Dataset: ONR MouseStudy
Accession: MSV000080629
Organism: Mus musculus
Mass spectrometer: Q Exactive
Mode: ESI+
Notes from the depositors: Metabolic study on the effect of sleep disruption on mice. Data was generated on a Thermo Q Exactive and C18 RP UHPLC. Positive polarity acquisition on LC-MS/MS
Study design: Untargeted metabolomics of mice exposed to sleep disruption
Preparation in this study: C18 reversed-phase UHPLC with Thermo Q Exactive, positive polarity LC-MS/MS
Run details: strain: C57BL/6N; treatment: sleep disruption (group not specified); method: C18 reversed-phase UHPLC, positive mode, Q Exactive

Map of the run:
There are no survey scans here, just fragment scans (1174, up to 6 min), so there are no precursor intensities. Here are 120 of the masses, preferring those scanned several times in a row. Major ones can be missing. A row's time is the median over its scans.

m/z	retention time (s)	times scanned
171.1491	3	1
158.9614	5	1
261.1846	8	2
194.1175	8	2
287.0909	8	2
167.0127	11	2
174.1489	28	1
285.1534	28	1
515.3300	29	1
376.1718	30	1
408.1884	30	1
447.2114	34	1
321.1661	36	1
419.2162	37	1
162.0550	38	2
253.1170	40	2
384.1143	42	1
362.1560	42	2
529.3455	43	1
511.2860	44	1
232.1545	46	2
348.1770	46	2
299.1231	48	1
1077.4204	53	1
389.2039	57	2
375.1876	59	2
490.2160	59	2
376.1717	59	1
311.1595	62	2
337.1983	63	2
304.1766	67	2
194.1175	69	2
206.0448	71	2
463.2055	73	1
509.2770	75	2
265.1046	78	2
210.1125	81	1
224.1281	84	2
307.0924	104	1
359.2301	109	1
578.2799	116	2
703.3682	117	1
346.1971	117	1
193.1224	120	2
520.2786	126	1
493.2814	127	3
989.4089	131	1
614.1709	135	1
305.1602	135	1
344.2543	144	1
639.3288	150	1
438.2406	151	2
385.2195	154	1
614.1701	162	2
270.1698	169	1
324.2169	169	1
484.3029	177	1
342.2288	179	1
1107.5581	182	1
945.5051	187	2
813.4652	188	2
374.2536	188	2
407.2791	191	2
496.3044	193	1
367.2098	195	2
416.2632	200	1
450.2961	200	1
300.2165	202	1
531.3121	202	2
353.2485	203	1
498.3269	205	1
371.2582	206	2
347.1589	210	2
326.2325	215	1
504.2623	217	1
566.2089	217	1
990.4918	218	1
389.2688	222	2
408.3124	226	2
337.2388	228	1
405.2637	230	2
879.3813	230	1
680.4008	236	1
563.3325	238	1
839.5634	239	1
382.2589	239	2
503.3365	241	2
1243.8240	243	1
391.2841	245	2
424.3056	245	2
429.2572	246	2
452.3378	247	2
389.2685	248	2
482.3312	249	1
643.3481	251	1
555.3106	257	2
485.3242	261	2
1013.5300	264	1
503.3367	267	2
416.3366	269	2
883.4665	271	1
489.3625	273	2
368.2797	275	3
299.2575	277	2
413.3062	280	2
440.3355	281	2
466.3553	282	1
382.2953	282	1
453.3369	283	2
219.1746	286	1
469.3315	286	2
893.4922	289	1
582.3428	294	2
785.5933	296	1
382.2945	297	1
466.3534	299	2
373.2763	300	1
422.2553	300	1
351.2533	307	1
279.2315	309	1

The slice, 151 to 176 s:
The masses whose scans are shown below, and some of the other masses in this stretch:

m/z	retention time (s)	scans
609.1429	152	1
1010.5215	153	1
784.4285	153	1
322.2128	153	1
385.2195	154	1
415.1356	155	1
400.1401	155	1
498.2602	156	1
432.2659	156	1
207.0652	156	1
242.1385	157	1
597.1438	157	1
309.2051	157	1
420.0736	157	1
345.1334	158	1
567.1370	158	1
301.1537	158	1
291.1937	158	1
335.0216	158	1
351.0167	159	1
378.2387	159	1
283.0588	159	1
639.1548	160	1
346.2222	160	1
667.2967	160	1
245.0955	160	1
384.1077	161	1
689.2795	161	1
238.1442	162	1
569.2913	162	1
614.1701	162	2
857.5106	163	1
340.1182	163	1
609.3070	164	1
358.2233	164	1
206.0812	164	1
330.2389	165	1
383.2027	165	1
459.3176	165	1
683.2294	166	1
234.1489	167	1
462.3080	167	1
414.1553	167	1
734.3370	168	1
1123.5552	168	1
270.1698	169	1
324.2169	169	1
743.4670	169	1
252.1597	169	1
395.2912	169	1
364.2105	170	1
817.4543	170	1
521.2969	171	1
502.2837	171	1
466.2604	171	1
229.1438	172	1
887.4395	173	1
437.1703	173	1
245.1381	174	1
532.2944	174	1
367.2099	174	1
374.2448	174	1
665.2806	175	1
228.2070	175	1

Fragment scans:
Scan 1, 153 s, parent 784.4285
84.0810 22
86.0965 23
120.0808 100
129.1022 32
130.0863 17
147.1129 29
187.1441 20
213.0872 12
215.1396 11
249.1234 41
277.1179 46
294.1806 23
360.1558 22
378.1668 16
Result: C39H58N7O10+; most likely C39H57N7O10 as [M+H]+. No structure assigned. This scan alone may not settle the call. Estimated probability 0.76.
Peaks: m/z 84.0810 C5H10N+; m/z 86.0965 C5H12N+; m/z 120.0808 C8H10N+; m/z 129.1022 C6H13N2O+; m/z 130.0863 C6H12NO2+; m/z 147.1129 C6H15N2O2+; m/z 187.1441 C9H19N2O2+; m/z 215.1396 C10H19N2O3+; m/z 249.1234 C13H17N2O3+; m/z 277.1179 C14H17N2O4+; m/z 294.1806 C15H24N3O3+

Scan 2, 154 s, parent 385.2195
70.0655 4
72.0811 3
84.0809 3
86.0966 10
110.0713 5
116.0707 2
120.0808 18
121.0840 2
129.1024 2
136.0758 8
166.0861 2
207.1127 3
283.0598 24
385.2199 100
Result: Small ions: 120.0808 C8H10N+, 116.0707 C5H10NO2+, 86.0966 C5H12N+, 84.0809 C5H10N+, 72.0811 C4H10N+, 70.0655 C4H8N+. Commonly read as 120.0808 (phenylalanine immonium), 86.0966 (leucine or isoleucine immonium), 70.0655 (proline immonium), though other structures fit.

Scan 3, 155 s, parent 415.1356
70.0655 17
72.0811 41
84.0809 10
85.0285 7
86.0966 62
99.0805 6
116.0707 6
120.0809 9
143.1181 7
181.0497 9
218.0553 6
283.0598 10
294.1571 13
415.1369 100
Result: Small ions: 143.1181 C7H15N2O+, 120.0809 C8H10N+, 116.0707 C5H10NO2+, 86.0966 C5H12N+, 85.0285 C4H5O2+, 84.0809 C5H10N+, 72.0811 C4H10N+, 70.0655 C4H8N+. Commonly read as 86.0966 (leucine or isoleucine immonium), 84.0809 (lysine or pipecolate immonium), 70.0655 (proline immonium), though other structures fit. Formula candidates: C17H23N2O10+, score 0.22.

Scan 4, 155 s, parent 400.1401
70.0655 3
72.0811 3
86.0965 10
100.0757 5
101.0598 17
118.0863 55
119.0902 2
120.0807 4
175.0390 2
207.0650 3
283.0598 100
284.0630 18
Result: C21H22NO7+; most likely C21H21NO7 as [M+H]+. No structure assigned. This scan alone may not settle the call. Estimated probability 0.73.
Peaks: m/z 86.0965 C5H12N+; m/z 100.0757 C5H10NO+; m/z 101.0598 C5H9O2+; m/z 118.0863 C5H12NO2+; m/z 283.0598 C16H11O5+

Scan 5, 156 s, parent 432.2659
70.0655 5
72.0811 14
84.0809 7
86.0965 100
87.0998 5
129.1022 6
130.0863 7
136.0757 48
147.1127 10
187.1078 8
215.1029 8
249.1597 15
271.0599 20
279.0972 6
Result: Small ions: 147.1127 C6H15N2O2+, 86.0965 C5H12N+, 84.0809 C5H10N+, 72.0811 C4H10N+, 70.0655 C4H8N+. Commonly read as 86.0965 (leucine or isoleucine immonium), though other structures fit.

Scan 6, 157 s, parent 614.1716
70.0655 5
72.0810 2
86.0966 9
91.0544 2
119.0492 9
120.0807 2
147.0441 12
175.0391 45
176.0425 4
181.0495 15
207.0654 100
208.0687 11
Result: The ion is C26H32NO16+. Estimated probability 0.94.
Peaks: m/z 119.0492 C8H7O+; m/z 147.0441 C9H7O2+; m/z 175.0391 C10H7O3+; m/z 181.0495 C9H9O4+; m/z 207.0654 C11H11O4+

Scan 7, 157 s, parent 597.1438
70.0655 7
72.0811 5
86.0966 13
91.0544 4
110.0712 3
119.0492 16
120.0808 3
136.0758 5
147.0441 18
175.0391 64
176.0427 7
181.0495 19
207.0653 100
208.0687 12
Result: Small ions: 86.0966 C5H12N+, 70.0655 C4H8N+.

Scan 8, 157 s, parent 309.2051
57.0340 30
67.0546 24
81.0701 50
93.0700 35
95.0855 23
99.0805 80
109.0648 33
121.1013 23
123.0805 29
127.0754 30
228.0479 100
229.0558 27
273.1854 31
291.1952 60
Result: Neutral losses: H2O to 291.1952, 2 H2O to 273.1854. Small ions: 95.0855 C7H11+, 93.0700 C7H9+, 81.0701 C6H9+, 67.0546 C5H7+, 57.0340 C3H5O+.

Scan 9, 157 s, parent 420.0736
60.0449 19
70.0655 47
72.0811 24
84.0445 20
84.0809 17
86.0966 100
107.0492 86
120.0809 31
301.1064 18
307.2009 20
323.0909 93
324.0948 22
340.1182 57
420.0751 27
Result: Neutral losses: SO3 to 340.1182. Small ions: 120.0809 C8H10N+, 86.0966 C5H12N+, 84.0809 C5H10N+, 84.0445 C4H6NO+, 72.0811 C4H10N+, 70.0655 C4H8N+, 60.0449 C2H6NO+. Commonly read as 120.0809 (phenylalanine immonium), 86.0966 (leucine or isoleucine immonium), 84.0809 (lysine or pipecolate immonium), though other structures fit. Formula candidates: C19H18NO8S+, score 0.28.

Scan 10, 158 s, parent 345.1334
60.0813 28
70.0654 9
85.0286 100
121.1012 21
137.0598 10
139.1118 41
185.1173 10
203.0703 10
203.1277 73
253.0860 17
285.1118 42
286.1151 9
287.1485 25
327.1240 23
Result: Ion formula probably C19H21O6+. Estimated probability 0.53.
Peaks: m/z 85.0286 C4H5O2+; m/z 137.0598 C8H9O2+; m/z 139.1118 C9H15O+; m/z 203.0703 C12H11O3+; m/z 253.0860 C16H13O3+ (C3H8O3 lost); m/z 285.1118 C17H17O4+ (C2H4O2 lost); m/z 327.1240 C19H19O5+ (H2O lost)

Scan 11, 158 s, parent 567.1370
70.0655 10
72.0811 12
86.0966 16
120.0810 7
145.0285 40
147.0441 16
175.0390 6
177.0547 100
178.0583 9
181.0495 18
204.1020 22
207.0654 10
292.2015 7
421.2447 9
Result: Small ions: 120.0810 C8H10N+, 86.0966 C5H12N+, 72.0811 C4H10N+, 70.0655 C4H8N+. Commonly read as 86.0966 (leucine or isoleucine immonium), though other structures fit.

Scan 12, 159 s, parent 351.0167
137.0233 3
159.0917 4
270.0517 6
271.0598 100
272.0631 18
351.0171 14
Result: C15H11O8S+; most likely C15H10O8S as [M+H]+. No structure assigned. Estimated probability 0.72.
Peaks: m/z 271.0598 C15H11O5+ (SO3 lost); m/z 351.0171 C15H11O8S+ (precursor)

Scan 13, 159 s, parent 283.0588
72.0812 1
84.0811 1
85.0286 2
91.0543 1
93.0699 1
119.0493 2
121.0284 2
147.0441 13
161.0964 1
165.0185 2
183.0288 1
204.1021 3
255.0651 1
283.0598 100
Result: Small ions: 93.0699 C7H9+, 91.0543 C7H7+, 85.0286 C4H5O2+, 84.0811 C5H10N+, 72.0812 C4H10N+. Formula candidates: C11H12ClN4O3+, score 0.08.

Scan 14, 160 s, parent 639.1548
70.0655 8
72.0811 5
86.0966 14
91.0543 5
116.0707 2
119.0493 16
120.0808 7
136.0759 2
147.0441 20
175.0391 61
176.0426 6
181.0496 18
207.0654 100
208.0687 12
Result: Small ions: 120.0808 C8H10N+, 86.0966 C5H12N+, 70.0655 C4H8N+.

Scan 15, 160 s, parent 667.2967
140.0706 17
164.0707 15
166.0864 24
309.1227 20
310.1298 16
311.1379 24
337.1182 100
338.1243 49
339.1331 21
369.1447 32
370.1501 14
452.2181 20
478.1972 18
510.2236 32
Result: C34H43N4O10+; most likely C34H42N4O10 as [M+H]+. No structure assigned. Estimated probability 0.70.
Peaks: m/z 140.0706 C7H10NO2+; m/z 164.0707 C9H10NO2+; m/z 166.0864 C9H12NO2+; m/z 309.1227 C18H17N2O3+; m/z 310.1298 C15H20NO6+; m/z 311.1379 C18H19N2O3+; m/z 337.1182 C19H17N2O4+; m/z 339.1331 C19H19N2O4+; m/z 369.1447 C20H21N2O5+; m/z 452.2181 C25H30N3O5+; m/z 478.1972 C26H28N3O6+; m/z 510.2236 C27H32N3O7+

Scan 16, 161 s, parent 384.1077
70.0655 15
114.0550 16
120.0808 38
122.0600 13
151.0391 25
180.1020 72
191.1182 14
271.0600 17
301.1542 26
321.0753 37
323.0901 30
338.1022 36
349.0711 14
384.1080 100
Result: Ion formula probably C20H18NO7+. Estimated probability 0.87.
Peaks: m/z 70.0655 C4H8N+; m/z 114.0550 C5H8NO2+; m/z 120.0808 C8H10N+; m/z 122.0600 C7H8NO+; m/z 151.0391 C8H7O3+; m/z 271.0600 C15H11O5+; m/z 321.0753 C19H13O5+ (CH5NO2 lost); m/z 323.0901 C19H15O5+ (CH3NO2 lost); m/z 338.1022 C19H16NO5+ (CH2O2 lost); m/z 349.0711 C20H13O6+ (H2O + NH3 lost); m/z 384.1080 C20H18NO7+ (precursor)

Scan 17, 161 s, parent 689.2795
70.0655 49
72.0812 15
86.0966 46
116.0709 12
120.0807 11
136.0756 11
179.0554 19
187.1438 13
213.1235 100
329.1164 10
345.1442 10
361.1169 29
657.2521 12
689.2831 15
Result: Appears at about the same time as scan 15, and together they fit one molecule, C34H42N4O10, as [M+H]+ there and [M+Na]+ here. So this ion is probably C34H42N4NaO10+.
Peaks: m/z 70.0655 C4H8N+; m/z 72.0812 C4H10N+; m/z 86.0966 C5H12N+; m/z 116.0709 C5H10NO2+; m/z 120.0807 C8H10N+; m/z 136.0756 C8H10NO+; m/z 187.1438 C9H19N2O2+; m/z 213.1235 C10H17N2O3+; m/z 657.2521 C33H38N4NaO9+ (CH4O lost); m/z 689.2831 C34H42N4NaO10+ (precursor)

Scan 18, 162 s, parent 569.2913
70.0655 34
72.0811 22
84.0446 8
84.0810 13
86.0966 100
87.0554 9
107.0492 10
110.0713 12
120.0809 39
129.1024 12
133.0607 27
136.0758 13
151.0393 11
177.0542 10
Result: Small ions: 129.1024 C6H13N2O+, 120.0809 C8H10N+, 87.0554 C3H7N2O+, 86.0966 C5H12N+, 84.0810 C5H10N+, 84.0446 C4H6NO+, 72.0811 C4H10N+, 70.0655 C4H8N+. Commonly read as 120.0809 (phenylalanine immonium), 86.0966 (leucine or isoleucine immonium), 70.0655 (proline immonium), though other structures fit. Formula candidates: C24H45N2O13+, score 0.13.

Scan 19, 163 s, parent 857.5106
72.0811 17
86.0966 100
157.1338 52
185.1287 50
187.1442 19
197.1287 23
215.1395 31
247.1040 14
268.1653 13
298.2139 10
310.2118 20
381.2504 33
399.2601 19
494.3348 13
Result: Small ions: 157.1338 C8H17N2O+, 86.0966 C5H12N+, 72.0811 C4H10N+. Commonly read as 86.0966 (leucine or isoleucine immonium), though other structures fit.

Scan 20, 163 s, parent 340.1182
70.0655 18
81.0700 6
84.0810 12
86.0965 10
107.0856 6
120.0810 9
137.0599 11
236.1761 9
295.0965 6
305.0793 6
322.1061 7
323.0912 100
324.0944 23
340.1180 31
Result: Ion formula probably C19H18NO5+. Estimated probability 0.80.
Peaks: m/z 70.0655 C4H8N+; m/z 81.0700 C6H9+; m/z 84.0810 C5H10N+; m/z 107.0856 C8H11+; m/z 120.0810 C8H10N+; m/z 137.0599 C8H9O2+; m/z 295.0965 C18H15O4+ (CH3NO lost); m/z 305.0793 C19H13O4+ (H2O + NH3 lost); m/z 322.1061 C19H16NO4+ (H2O lost); m/z 323.0912 C19H15O5+ (NH3 lost); m/z 340.1180 C19H18NO5+ (precursor)

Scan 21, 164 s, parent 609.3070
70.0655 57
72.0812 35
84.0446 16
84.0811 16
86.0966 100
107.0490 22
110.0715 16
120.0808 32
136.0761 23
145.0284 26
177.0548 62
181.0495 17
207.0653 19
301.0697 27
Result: Small ions: 136.0761 C8H10NO+, 120.0808 C8H10N+, 86.0966 C5H12N+, 84.0811 C5H10N+, 84.0446 C4H6NO+, 72.0812 C4H10N+, 70.0655 C4H8N+. Commonly read as 136.0761 (tyrosine immonium), 120.0808 (phenylalanine immonium), 86.0966 (leucine or isoleucine immonium), though other structures fit.

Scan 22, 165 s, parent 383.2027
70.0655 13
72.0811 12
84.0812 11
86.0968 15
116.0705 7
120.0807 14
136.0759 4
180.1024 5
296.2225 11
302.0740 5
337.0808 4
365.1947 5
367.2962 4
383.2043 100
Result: Small ions: 136.0759 C8H10NO+, 120.0807 C8H10N+, 116.0705 C5H10NO2+, 86.0968 C5H12N+, 84.0812 C5H10N+, 72.0811 C4H10N+, 70.0655 C4H8N+. Commonly read as 136.0759 (tyrosine immonium), 120.0807 (phenylalanine immonium), 86.0968 (leucine or isoleucine immonium), though other structures fit. Formula candidates: C15H31N2O9+, score 0.30.

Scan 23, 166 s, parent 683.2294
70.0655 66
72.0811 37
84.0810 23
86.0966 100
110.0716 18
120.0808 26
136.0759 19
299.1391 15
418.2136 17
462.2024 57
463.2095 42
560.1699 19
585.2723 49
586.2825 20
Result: Small ions: 120.0808 C8H10N+, 86.0966 C5H12N+, 84.0810 C5H10N+, 72.0811 C4H10N+, 70.0655 C4H8N+. Commonly read as 120.0808 (phenylalanine immonium), 86.0966 (leucine or isoleucine immonium), 84.0810 (lysine or pipecolate immonium), though other structures fit.

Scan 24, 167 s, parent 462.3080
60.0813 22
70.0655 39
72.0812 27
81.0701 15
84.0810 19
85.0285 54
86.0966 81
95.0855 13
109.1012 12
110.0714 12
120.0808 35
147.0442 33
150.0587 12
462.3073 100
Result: C23H44NO8+; most likely C23H43NO8 as [M+H]+. No structure assigned. This scan alone may not settle the call. Estimated probability 0.72.
Peaks: m/z 60.0813 C3H10N+; m/z 70.0655 C4H8N+; m/z 72.0812 C4H10N+; m/z 81.0701 C6H9+; m/z 84.0810 C5H10N+; m/z 85.0285 C4H5O2+; m/z 86.0966 C5H12N+; m/z 95.0855 C7H11+; m/z 109.1012 C8H13+; m/z 120.0808 C8H10N+; m/z 147.0442 C9H7O2+; m/z 462.3073 C23H44NO8+ (precursor)

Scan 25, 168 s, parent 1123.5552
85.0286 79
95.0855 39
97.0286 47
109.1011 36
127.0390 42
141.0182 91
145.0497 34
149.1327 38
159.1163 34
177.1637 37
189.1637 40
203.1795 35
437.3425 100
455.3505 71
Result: Small ions: 159.1163 C12H15+, 149.1327 C11H17+, 109.1011 C8H13+, 97.0286 C5H5O2+, 95.0855 C7H11+, 85.0286 C4H5O2+.

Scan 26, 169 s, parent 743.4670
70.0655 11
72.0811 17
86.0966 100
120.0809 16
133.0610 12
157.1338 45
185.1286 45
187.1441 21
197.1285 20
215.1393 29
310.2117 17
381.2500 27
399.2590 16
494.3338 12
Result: C34H63N8O10+; most likely C34H62N8O10 as [M+H]+. No structure assigned. Estimated probability 0.88. Likely class: Carboxylic acids and derivatives.
Peaks: m/z 70.0655 C4H8N+; m/z 72.0811 C4H10N+; m/z 86.0966 C5H12N+; m/z 120.0809 C8H10N+; m/z 133.0610 C4H9N2O3+; m/z 157.1338 C8H17N2O+; m/z 185.1286 C9H17N2O2+; m/z 187.1441 C9H19N2O2+; m/z 197.1285 C10H17N2O2+; m/z 215.1393 C10H19N2O3+; m/z 310.2117 C16H28N3O3+

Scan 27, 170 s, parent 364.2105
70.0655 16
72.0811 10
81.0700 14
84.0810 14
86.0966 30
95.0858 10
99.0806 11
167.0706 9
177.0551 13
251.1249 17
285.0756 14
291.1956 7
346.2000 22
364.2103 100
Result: C18H31NNaO5+; most likely C18H31NO5 as [M+Na]+. No structure assigned. This scan alone may not settle the call. Estimated probability 0.91.
Peaks: m/z 70.0655 C4H8N+; m/z 72.0811 C4H10N+; m/z 81.0700 C6H9+; m/z 84.0810 C5H10N+; m/z 86.0966 C5H12N+; m/z 95.0858 C7H11+; m/z 99.0806 C6H11O+; m/z 167.0706 C9H11O3+; m/z 177.0551 C10H9O3+; m/z 251.1249 C12H20NaO4+; m/z 291.1956 C18H27O3+; m/z 346.2000 C18H29NNaO4+ (H2O lost); m/z 364.2103 C18H31NNaO5+ (precursor)

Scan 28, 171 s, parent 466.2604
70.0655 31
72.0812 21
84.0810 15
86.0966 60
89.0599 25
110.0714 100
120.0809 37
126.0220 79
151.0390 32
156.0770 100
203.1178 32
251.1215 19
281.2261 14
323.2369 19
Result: Small ions: 120.0809 C8H10N+, 89.0599 C4H9O2+, 86.0966 C5H12N+, 84.0810 C5H10N+, 72.0812 C4H10N+, 70.0655 C4H8N+. Commonly read as 120.0809 (phenylalanine immonium), 89.0599 (polyethylene glycol unit), 86.0966 (leucine or isoleucine immonium), though other structures fit.

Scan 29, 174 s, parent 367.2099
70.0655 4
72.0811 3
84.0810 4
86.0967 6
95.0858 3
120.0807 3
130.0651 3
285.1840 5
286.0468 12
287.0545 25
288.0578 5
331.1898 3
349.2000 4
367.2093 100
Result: Neutral losses: H2O to 349.2000, 2 H2O to 331.1898. Small ions: 130.0651 C9H8N+, 120.0807 C8H10N+, 95.0858 C7H11+, 86.0967 C5H12N+, 84.0810 C5H10N+, 72.0811 C4H10N+, 70.0655 C4H8N+. Commonly read as 86.0967 (leucine or isoleucine immonium), 84.0810 (lysine or pipecolate immonium), though other structures fit.

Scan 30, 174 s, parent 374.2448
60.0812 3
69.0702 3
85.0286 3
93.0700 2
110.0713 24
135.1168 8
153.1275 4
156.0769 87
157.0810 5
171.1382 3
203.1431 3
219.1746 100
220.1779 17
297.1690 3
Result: C21H32N3O3+; most likely C21H31N3O3 as [M+H]+. No structure assigned. Estimated probability 0.88. Likely class: Carboxylic acids and derivatives. This scan alone may not settle the call.
Ranked candidates for C21H31N3O3 [M+H]+: 0.16 CC(C)(C)c1cc(CNC(Cc2cnc[nH]2)C(=O)O)cc(C(C)(C)C)c1O (in silico); 0.84 other
Peaks: m/z 110.0713 C5H8N3+; m/z 135.1168 C10H15+; m/z 156.0769 C6H10N3O2+; m/z 219.1746 C15H23O+

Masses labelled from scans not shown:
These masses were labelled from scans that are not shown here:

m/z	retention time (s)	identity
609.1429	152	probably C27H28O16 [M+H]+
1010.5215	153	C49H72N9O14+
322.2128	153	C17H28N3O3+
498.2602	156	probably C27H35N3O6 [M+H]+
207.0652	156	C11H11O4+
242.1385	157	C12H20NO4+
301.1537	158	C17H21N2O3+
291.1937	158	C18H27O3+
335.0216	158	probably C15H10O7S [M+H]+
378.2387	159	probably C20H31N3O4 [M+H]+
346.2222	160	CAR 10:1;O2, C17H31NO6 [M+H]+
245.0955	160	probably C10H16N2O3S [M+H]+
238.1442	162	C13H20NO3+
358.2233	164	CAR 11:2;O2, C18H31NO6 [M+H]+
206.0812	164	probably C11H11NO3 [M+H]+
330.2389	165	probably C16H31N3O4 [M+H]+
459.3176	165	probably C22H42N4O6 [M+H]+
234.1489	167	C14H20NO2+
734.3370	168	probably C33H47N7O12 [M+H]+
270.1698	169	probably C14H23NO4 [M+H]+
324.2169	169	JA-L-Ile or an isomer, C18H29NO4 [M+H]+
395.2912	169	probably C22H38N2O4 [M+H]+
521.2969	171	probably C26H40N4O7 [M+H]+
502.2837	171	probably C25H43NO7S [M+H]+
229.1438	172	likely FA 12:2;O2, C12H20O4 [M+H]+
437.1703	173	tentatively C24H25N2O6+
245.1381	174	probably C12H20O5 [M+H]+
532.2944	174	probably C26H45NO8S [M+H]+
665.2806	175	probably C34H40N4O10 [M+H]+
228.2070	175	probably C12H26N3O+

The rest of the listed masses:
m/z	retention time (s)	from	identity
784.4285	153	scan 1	probably C39H57N7O10 [M+H]+
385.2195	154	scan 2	unknown
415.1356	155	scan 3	unknown
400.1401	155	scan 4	probably C21H21NO7 [M+H]+
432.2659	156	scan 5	unknown
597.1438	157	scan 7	unknown
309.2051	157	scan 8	unknown
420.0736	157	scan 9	unknown
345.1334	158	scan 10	tentatively C19H21O6+
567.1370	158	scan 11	unknown
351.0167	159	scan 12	probably C15H10O8S [M+H]+
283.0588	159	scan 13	unknown
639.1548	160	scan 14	unknown
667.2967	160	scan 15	probably C34H42N4O10 [M+H]+
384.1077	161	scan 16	tentatively C20H18NO7+
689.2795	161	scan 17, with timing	probably [M+Na]+ of the molecule that gives 667.2967 (C34H42N4O10)
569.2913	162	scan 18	unknown
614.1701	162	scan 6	C26H32NO16+
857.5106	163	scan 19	unknown
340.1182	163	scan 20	tentatively C19H18NO5+
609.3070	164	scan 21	unknown
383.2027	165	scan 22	unknown
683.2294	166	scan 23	unknown
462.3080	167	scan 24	probably C23H43NO8 [M+H]+
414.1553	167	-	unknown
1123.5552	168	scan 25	unknown
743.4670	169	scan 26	probably C34H62N8O10 [M+H]+
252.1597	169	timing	probably [M+H-H2O]+ of the molecule that gives 270.1698 (C14H23NO4)
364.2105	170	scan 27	probably C18H31NO5 [M+Na]+
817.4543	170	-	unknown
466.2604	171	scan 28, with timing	probably [M+H-2H2O]+ of the molecule that gives 502.2837 (C25H43NO7S)
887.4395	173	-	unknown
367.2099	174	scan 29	unknown
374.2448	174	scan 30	probably C21H31N3O3 [M+H]+

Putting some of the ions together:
- At 160 s, 2 masses probably come from one molecule, C34H42N4O10: 667.2967 [M+H]+ and 689.2795 [M+Na]+.
- At 169 s, 2 masses probably come from one molecule, C14H23NO4: 270.1698 [M+H]+ and 252.1597 [M+H-H2O]+.
- At 171 s, 2 masses probably come from one molecule, C25H43NO7S: 502.2837 [M+H]+ and 466.2604 [M+H-2H2O]+.